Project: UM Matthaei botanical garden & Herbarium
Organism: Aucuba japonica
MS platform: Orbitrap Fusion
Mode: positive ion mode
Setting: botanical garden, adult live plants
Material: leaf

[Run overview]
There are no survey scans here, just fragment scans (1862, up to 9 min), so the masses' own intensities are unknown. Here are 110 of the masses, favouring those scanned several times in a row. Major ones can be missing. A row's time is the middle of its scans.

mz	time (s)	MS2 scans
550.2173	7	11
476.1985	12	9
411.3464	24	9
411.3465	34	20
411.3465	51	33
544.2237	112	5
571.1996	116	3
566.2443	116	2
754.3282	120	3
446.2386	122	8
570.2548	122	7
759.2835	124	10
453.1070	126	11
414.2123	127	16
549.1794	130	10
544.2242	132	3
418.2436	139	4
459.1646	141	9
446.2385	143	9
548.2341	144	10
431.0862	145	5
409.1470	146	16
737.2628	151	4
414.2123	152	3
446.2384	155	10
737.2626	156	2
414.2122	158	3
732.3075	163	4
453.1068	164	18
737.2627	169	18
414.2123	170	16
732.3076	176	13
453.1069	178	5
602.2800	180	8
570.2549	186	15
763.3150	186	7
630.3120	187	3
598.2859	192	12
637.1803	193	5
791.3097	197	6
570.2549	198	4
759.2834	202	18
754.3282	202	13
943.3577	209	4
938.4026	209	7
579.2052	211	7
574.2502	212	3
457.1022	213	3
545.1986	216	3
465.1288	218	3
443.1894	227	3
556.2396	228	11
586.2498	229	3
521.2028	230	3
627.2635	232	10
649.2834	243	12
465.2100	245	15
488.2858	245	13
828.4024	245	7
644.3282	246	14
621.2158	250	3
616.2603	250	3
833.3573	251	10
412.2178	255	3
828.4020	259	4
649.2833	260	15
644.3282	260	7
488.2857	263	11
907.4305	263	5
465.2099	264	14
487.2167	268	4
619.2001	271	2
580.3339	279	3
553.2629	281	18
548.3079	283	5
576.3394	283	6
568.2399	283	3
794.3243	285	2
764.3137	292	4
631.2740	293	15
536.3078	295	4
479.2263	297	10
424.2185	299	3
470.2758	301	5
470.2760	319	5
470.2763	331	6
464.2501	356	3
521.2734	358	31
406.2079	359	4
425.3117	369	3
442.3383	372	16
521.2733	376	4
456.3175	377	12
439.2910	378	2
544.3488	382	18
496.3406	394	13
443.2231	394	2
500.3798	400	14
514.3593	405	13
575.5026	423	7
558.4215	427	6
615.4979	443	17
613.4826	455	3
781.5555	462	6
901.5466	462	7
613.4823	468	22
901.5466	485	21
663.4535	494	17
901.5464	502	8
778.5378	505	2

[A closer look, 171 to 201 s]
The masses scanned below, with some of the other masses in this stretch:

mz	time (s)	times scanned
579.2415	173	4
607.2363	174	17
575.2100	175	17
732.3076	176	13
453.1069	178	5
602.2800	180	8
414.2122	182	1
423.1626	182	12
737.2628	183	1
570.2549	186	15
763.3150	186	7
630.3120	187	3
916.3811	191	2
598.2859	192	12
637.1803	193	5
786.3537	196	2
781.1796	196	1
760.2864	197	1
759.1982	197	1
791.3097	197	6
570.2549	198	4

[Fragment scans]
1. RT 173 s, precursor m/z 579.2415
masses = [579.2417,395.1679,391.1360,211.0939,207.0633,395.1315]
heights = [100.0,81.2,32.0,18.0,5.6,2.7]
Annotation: C27H40NaO12+; most likely C27H40O12 as [M+Na]+. No structure assigned. Estimated probability 0.74.
Peak formulas, by exact mass: m/z 207.0633 C9H12NaO4+; m/z 211.0939 C9H16NaO4+; m/z 391.1360 C18H24NaO8+ (loss of C9H16O4); m/z 395.1679 C18H28NaO8+ (loss of C9H12O4); m/z 579.2417 C27H40NaO12+ (precursor)

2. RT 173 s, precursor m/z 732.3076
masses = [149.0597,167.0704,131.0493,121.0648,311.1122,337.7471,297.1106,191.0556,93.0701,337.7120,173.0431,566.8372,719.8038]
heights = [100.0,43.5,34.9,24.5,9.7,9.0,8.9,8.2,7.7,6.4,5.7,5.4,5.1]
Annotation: C33H50NO17+; most likely C33H46O17 as [M+NH4]+. No structure assigned. Estimated probability 0.90. Likely class: Prenol lipids.
Peak formulas, by exact mass: m/z 93.0701 C7H9+; m/z 121.0648 C8H9O+; m/z 131.0493 C9H7O+; m/z 149.0597 C9H9O2+; m/z 167.0704 C9H11O3+; m/z 191.0556 C7H11O6+; m/z 311.1122 C15H19O7+

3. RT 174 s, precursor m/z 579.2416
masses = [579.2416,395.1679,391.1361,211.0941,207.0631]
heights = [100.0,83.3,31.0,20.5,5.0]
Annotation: C27H40NaO12+; most likely C27H40O12 as [M+Na]+. No structure assigned. Estimated probability 0.74.
Peak formulas, by exact mass: m/z 207.0631 C9H12NaO4+; m/z 211.0941 C9H16NaO4+; m/z 391.1361 C18H24NaO8+ (loss of C9H16O4); m/z 395.1679 C18H28NaO8+ (loss of C9H12O4); m/z 579.2416 C27H40NaO12+ (precursor)

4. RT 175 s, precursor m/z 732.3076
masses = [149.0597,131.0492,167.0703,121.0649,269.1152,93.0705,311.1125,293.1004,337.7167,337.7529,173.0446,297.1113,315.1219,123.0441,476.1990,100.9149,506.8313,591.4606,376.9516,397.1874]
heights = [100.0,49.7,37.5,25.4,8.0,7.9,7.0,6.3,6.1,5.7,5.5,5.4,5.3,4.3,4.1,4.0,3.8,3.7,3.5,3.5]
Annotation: C33H50NO17+; most likely C33H46O17 as [M+NH4]+. No structure assigned. Estimated probability 0.89. Likely class: Prenol lipids.
Peak formulas, by exact mass: m/z 93.0705 C7H9+; m/z 121.0649 C8H9O+; m/z 123.0441 C7H7O2+; m/z 131.0492 C9H7O+; m/z 149.0597 C9H9O2+; m/z 167.0703 C9H11O3+; m/z 173.0446 C7H9O5+; m/z 297.1113 C18H17O4+; m/z 311.1125 C15H19O7+; m/z 315.1219 C18H19O5+; m/z 476.1990 C17H34NO14+

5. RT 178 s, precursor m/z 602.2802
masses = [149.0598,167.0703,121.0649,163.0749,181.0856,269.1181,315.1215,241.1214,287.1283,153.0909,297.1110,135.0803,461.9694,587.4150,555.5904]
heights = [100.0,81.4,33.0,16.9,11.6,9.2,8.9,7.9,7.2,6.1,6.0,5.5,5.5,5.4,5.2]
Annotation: C28H44NO13+; most likely C28H40O13 as [M+NH4]+. No structure assigned. This ion alone may not settle the call. Estimated probability 0.89.
Peak formulas, by exact mass: m/z 121.0649 C8H9O+; m/z 135.0803 C9H11O+; m/z 149.0598 C9H9O2+; m/z 153.0909 C9H13O2+; m/z 163.0749 C10H11O2+; m/z 167.0703 C9H11O3+; m/z 181.0856 C10H13O3+; m/z 241.1214 C16H17O2+; m/z 269.1181 C17H17O3+; m/z 287.1283 C17H19O4+

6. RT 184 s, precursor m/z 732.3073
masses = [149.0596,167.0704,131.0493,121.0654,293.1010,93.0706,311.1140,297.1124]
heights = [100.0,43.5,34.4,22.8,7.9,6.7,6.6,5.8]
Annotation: C33H50NO17+; most likely C33H46O17 as [M+NH4]+. No structure assigned. Estimated probability 0.91. Likely class: Prenol lipids.
Peak formulas, by exact mass: m/z 93.0706 C7H9+; m/z 121.0654 C8H9O+; m/z 131.0493 C9H7O+; m/z 149.0596 C9H9O2+; m/z 167.0704 C9H11O3+; m/z 293.1010 C15H17O6+; m/z 297.1124 C18H17O4+; m/z 311.1140 C15H19O7+

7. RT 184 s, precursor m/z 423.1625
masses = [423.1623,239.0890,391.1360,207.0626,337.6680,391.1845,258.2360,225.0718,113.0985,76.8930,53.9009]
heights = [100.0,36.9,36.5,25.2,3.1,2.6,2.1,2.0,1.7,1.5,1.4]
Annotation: C19H28NaO9+; most likely C19H28O9 as [M+Na]+. No structure assigned. Estimated probability 0.92.
Peak formulas, by exact mass: m/z 207.0626 C9H12NaO4+; m/z 239.0890 C10H16NaO5+ (loss of C9H12O4); m/z 391.1360 C18H24NaO8+ (loss of CH4O); m/z 423.1623 C19H28NaO9+ (precursor)

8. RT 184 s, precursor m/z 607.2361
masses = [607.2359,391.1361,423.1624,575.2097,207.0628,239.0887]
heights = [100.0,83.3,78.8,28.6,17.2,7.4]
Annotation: C28H40NaO13+; most likely C28H40O13 as [M+Na]+. No structure assigned. Estimated probability 0.96.
Peak formulas, by exact mass: m/z 207.0628 C9H12NaO4+; m/z 239.0887 C10H16NaO5+; m/z 391.1361 C18H24NaO8+; m/z 423.1624 C19H28NaO9+ (loss of C9H12O4); m/z 575.2097 C27H36NaO12+ (loss of CH4O); m/z 607.2359 C28H40NaO13+ (precursor)

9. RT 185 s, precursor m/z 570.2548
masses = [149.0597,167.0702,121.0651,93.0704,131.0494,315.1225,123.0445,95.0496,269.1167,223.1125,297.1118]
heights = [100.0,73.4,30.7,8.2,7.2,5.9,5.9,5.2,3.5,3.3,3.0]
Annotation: C27H40NO12+; most likely C27H36O12 as [M+NH4]+. No structure assigned. Estimated probability 0.98. Likely class: Prenol lipids.
Peak formulas, by exact mass: m/z 93.0704 C7H9+; m/z 95.0496 C6H7O+; m/z 121.0651 C8H9O+; m/z 123.0445 C7H7O2+; m/z 131.0494 C9H7O+; m/z 149.0597 C9H9O2+; m/z 167.0702 C9H11O3+; m/z 315.1225 C18H19O5+

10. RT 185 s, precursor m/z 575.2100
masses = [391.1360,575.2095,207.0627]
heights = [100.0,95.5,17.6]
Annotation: C27H36NaO12+; most likely C27H36O12 as [M+Na]+. No structure assigned. Estimated probability 0.95. Likely class: Carboxylic acids and derivatives.
Peak formulas, by exact mass: m/z 207.0627 C9H12NaO4+; m/z 391.1360 C18H24NaO8+ (loss of C9H12O4); m/z 575.2095 C27H36NaO12+ (precursor)

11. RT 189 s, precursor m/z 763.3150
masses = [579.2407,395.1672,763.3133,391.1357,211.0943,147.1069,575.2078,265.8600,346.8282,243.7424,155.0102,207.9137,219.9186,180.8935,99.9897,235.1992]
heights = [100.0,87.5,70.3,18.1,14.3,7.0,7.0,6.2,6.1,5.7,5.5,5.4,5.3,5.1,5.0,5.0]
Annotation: Ion formula probably C36H52NaO16+. Estimated probability 0.56.
Peak formulas, by exact mass: m/z 211.0943 C9H16NaO4+; m/z 391.1357 C18H24NaO8+; m/z 395.1672 C18H28NaO8+; m/z 575.2078 C27H36NaO12+ (loss of C9H16O4); m/z 579.2407 C27H40NaO12+ (loss of C9H12O4); m/z 763.3133 C36H52NaO16+ (precursor)

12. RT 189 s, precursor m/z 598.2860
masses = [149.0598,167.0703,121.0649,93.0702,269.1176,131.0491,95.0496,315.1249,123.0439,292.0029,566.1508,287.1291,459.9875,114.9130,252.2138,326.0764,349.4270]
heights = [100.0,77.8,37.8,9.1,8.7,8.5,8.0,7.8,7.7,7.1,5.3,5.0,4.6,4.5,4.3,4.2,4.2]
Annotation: Ion formula probably C29H44NO12+. Estimated probability 0.50.
Peak formulas, by exact mass: m/z 93.0702 C7H9+; m/z 95.0496 C6H7O+; m/z 121.0649 C8H9O+; m/z 123.0439 C7H7O2+; m/z 131.0491 C9H7O+; m/z 149.0598 C9H9O2+; m/z 167.0703 C9H11O3+; m/z 269.1176 C17H17O3+; m/z 287.1291 C17H19O4+

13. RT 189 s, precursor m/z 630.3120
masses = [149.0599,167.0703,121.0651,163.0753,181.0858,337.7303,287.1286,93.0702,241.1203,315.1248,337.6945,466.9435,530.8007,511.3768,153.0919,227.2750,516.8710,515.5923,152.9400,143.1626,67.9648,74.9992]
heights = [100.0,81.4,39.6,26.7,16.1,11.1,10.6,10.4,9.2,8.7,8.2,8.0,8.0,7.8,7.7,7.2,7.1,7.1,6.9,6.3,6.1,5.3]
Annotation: Small ions: 121.0651 C8H9O+, 93.0702 C7H9+. No confident formula. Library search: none.

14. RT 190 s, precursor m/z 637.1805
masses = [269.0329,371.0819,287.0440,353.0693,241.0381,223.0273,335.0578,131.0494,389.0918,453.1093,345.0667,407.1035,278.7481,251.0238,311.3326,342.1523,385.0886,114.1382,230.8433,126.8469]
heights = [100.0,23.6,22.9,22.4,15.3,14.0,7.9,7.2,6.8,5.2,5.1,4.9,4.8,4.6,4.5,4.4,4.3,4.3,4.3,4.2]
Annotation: Ranked ion formulas (unconfirmed): C33H30N2NaO10+, score 0.09. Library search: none.

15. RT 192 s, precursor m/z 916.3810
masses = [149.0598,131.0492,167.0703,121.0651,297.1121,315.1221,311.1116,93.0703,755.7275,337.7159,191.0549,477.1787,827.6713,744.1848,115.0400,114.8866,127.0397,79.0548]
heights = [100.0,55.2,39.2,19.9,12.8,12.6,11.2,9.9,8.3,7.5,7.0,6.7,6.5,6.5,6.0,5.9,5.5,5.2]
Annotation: Small ions: 127.0397 C6H7O3+, 121.0651 C8H9O+, 93.0703 C7H9+, 79.0548 C6H7+. No confident formula. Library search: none.

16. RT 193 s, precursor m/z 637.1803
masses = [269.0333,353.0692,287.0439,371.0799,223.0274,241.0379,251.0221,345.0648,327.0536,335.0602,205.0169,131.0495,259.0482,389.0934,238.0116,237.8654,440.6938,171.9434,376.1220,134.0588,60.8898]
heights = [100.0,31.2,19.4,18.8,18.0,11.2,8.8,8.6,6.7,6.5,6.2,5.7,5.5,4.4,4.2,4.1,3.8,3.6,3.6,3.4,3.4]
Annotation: Ranked ion formulas (unconfirmed): C33H30N2NaO10+, score 0.11. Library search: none.

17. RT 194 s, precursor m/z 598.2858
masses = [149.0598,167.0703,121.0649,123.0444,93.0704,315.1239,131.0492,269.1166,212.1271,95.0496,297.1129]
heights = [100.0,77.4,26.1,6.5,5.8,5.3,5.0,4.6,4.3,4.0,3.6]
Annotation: Ion formula probably C29H44NO12+. Estimated probability 0.50.
Peak formulas, by exact mass: m/z 93.0704 C7H9+; m/z 95.0496 C6H7O+; m/z 121.0649 C8H9O+; m/z 123.0444 C7H7O2+; m/z 131.0492 C9H7O+; m/z 149.0598 C9H9O2+; m/z 167.0703 C9H11O3+; m/z 269.1166 C17H17O3+; m/z 315.1239 C18H19O5+

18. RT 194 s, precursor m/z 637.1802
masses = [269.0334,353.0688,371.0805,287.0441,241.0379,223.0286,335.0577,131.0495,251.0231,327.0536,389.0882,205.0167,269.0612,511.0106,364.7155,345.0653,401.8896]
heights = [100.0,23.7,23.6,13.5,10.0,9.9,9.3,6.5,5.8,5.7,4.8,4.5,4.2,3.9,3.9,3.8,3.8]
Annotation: Ranked ion formulas (unconfirmed): C33H30N2NaO10+, score 0.24. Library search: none.

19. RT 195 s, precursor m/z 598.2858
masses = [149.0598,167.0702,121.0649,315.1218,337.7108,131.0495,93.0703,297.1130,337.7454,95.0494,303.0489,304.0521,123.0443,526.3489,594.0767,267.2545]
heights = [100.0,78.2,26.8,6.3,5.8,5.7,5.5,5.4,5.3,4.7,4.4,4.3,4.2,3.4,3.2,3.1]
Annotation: Ion formula probably C29H44NO12+. Estimated probability 0.50.
Peak formulas, by exact mass: m/z 93.0703 C7H9+; m/z 95.0494 C6H7O+; m/z 121.0649 C8H9O+; m/z 123.0443 C7H7O2+; m/z 131.0495 C9H7O+; m/z 149.0598 C9H9O2+; m/z 167.0702 C9H11O3+; m/z 297.1130 C18H17O4+; m/z 303.0489 C15H11O7+; m/z 315.1218 C18H19O5+

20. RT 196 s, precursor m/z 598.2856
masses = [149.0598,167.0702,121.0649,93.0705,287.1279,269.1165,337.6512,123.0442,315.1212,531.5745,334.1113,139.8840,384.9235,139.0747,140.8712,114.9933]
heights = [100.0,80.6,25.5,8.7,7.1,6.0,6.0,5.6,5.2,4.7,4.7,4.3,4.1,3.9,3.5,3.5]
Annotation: Ion formula probably C29H44NO12+. Estimated probability 0.50.
Peak formulas, by exact mass: m/z 93.0705 C7H9+; m/z 121.0649 C8H9O+; m/z 123.0442 C7H7O2+; m/z 149.0598 C9H9O2+; m/z 167.0702 C9H11O3+; m/z 269.1165 C17H17O3+; m/z 287.1279 C17H19O4+

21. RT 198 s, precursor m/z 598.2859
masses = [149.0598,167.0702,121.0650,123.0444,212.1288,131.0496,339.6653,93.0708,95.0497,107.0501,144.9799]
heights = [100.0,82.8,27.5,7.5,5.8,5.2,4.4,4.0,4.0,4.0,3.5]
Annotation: Ion formula probably C29H44NO12+. Estimated probability 0.50.
Peak formulas, by exact mass: m/z 93.0708 C7H9+; m/z 95.0497 C6H7O+; m/z 121.0650 C8H9O+; m/z 123.0444 C7H7O2+; m/z 131.0496 C9H7O+; m/z 149.0598 C9H9O2+; m/z 167.0702 C9H11O3+; m/z 212.1288 C11H18NO3+

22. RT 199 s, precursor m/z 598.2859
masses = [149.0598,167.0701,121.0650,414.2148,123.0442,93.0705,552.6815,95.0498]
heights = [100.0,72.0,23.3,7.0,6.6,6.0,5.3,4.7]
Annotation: Ion formula probably C29H44NO12+. Estimated probability 0.50.
Peak formulas, by exact mass: m/z 93.0705 C7H9+; m/z 95.0498 C6H7O+; m/z 121.0650 C8H9O+; m/z 123.0442 C7H7O2+; m/z 149.0598 C9H9O2+; m/z 167.0701 C9H11O3+

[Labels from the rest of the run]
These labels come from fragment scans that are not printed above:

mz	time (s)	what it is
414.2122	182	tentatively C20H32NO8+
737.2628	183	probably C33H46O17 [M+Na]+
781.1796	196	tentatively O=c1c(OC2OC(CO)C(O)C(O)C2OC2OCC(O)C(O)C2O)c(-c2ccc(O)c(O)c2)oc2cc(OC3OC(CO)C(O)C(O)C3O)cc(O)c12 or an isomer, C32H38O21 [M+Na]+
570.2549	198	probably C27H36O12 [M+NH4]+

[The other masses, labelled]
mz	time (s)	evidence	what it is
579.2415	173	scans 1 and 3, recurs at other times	probably C27H40O12 [M+Na]+ (perhaps background, or a peak's tail)
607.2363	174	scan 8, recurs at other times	probably C28H40O13 [M+Na]+ (perhaps background, or a peak's tail)
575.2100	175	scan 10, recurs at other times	probably C27H36O12 [M+Na]+ (perhaps background, or a peak's tail)
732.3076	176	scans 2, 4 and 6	probably C33H46O17 [M+NH4]+
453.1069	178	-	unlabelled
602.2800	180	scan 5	probably C28H40O13 [M+NH4]+
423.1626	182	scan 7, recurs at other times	probably C19H28O9 [M+Na]+ (perhaps background, or a peak's tail)
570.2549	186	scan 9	probably C27H36O12 [M+NH4]+
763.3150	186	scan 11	tentatively C36H52NaO16+
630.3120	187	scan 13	unlabelled
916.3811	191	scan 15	unlabelled
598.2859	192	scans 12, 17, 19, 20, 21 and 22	tentatively C29H44NO12+
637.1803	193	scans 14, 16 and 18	unlabelled
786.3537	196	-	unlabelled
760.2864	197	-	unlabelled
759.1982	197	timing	probably [M+H]+ of the molecule that gives 781.1796 (C32H38O21)
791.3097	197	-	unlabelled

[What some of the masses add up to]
- At 196 s, 2 masses probably come from one molecule, tentatively O=c1c(OC2OC(CO)C(O)C(O)C2OC2OCC(O)C(O)C2O)c(-c2ccc(O)c(O)c2)oc2cc(OC3OC(CO)C(O)C(O)C3O)cc(O)c12 or an isomer (C32H38O21): 781.1796 [M+Na]+ and 759.1982 [M+H]+.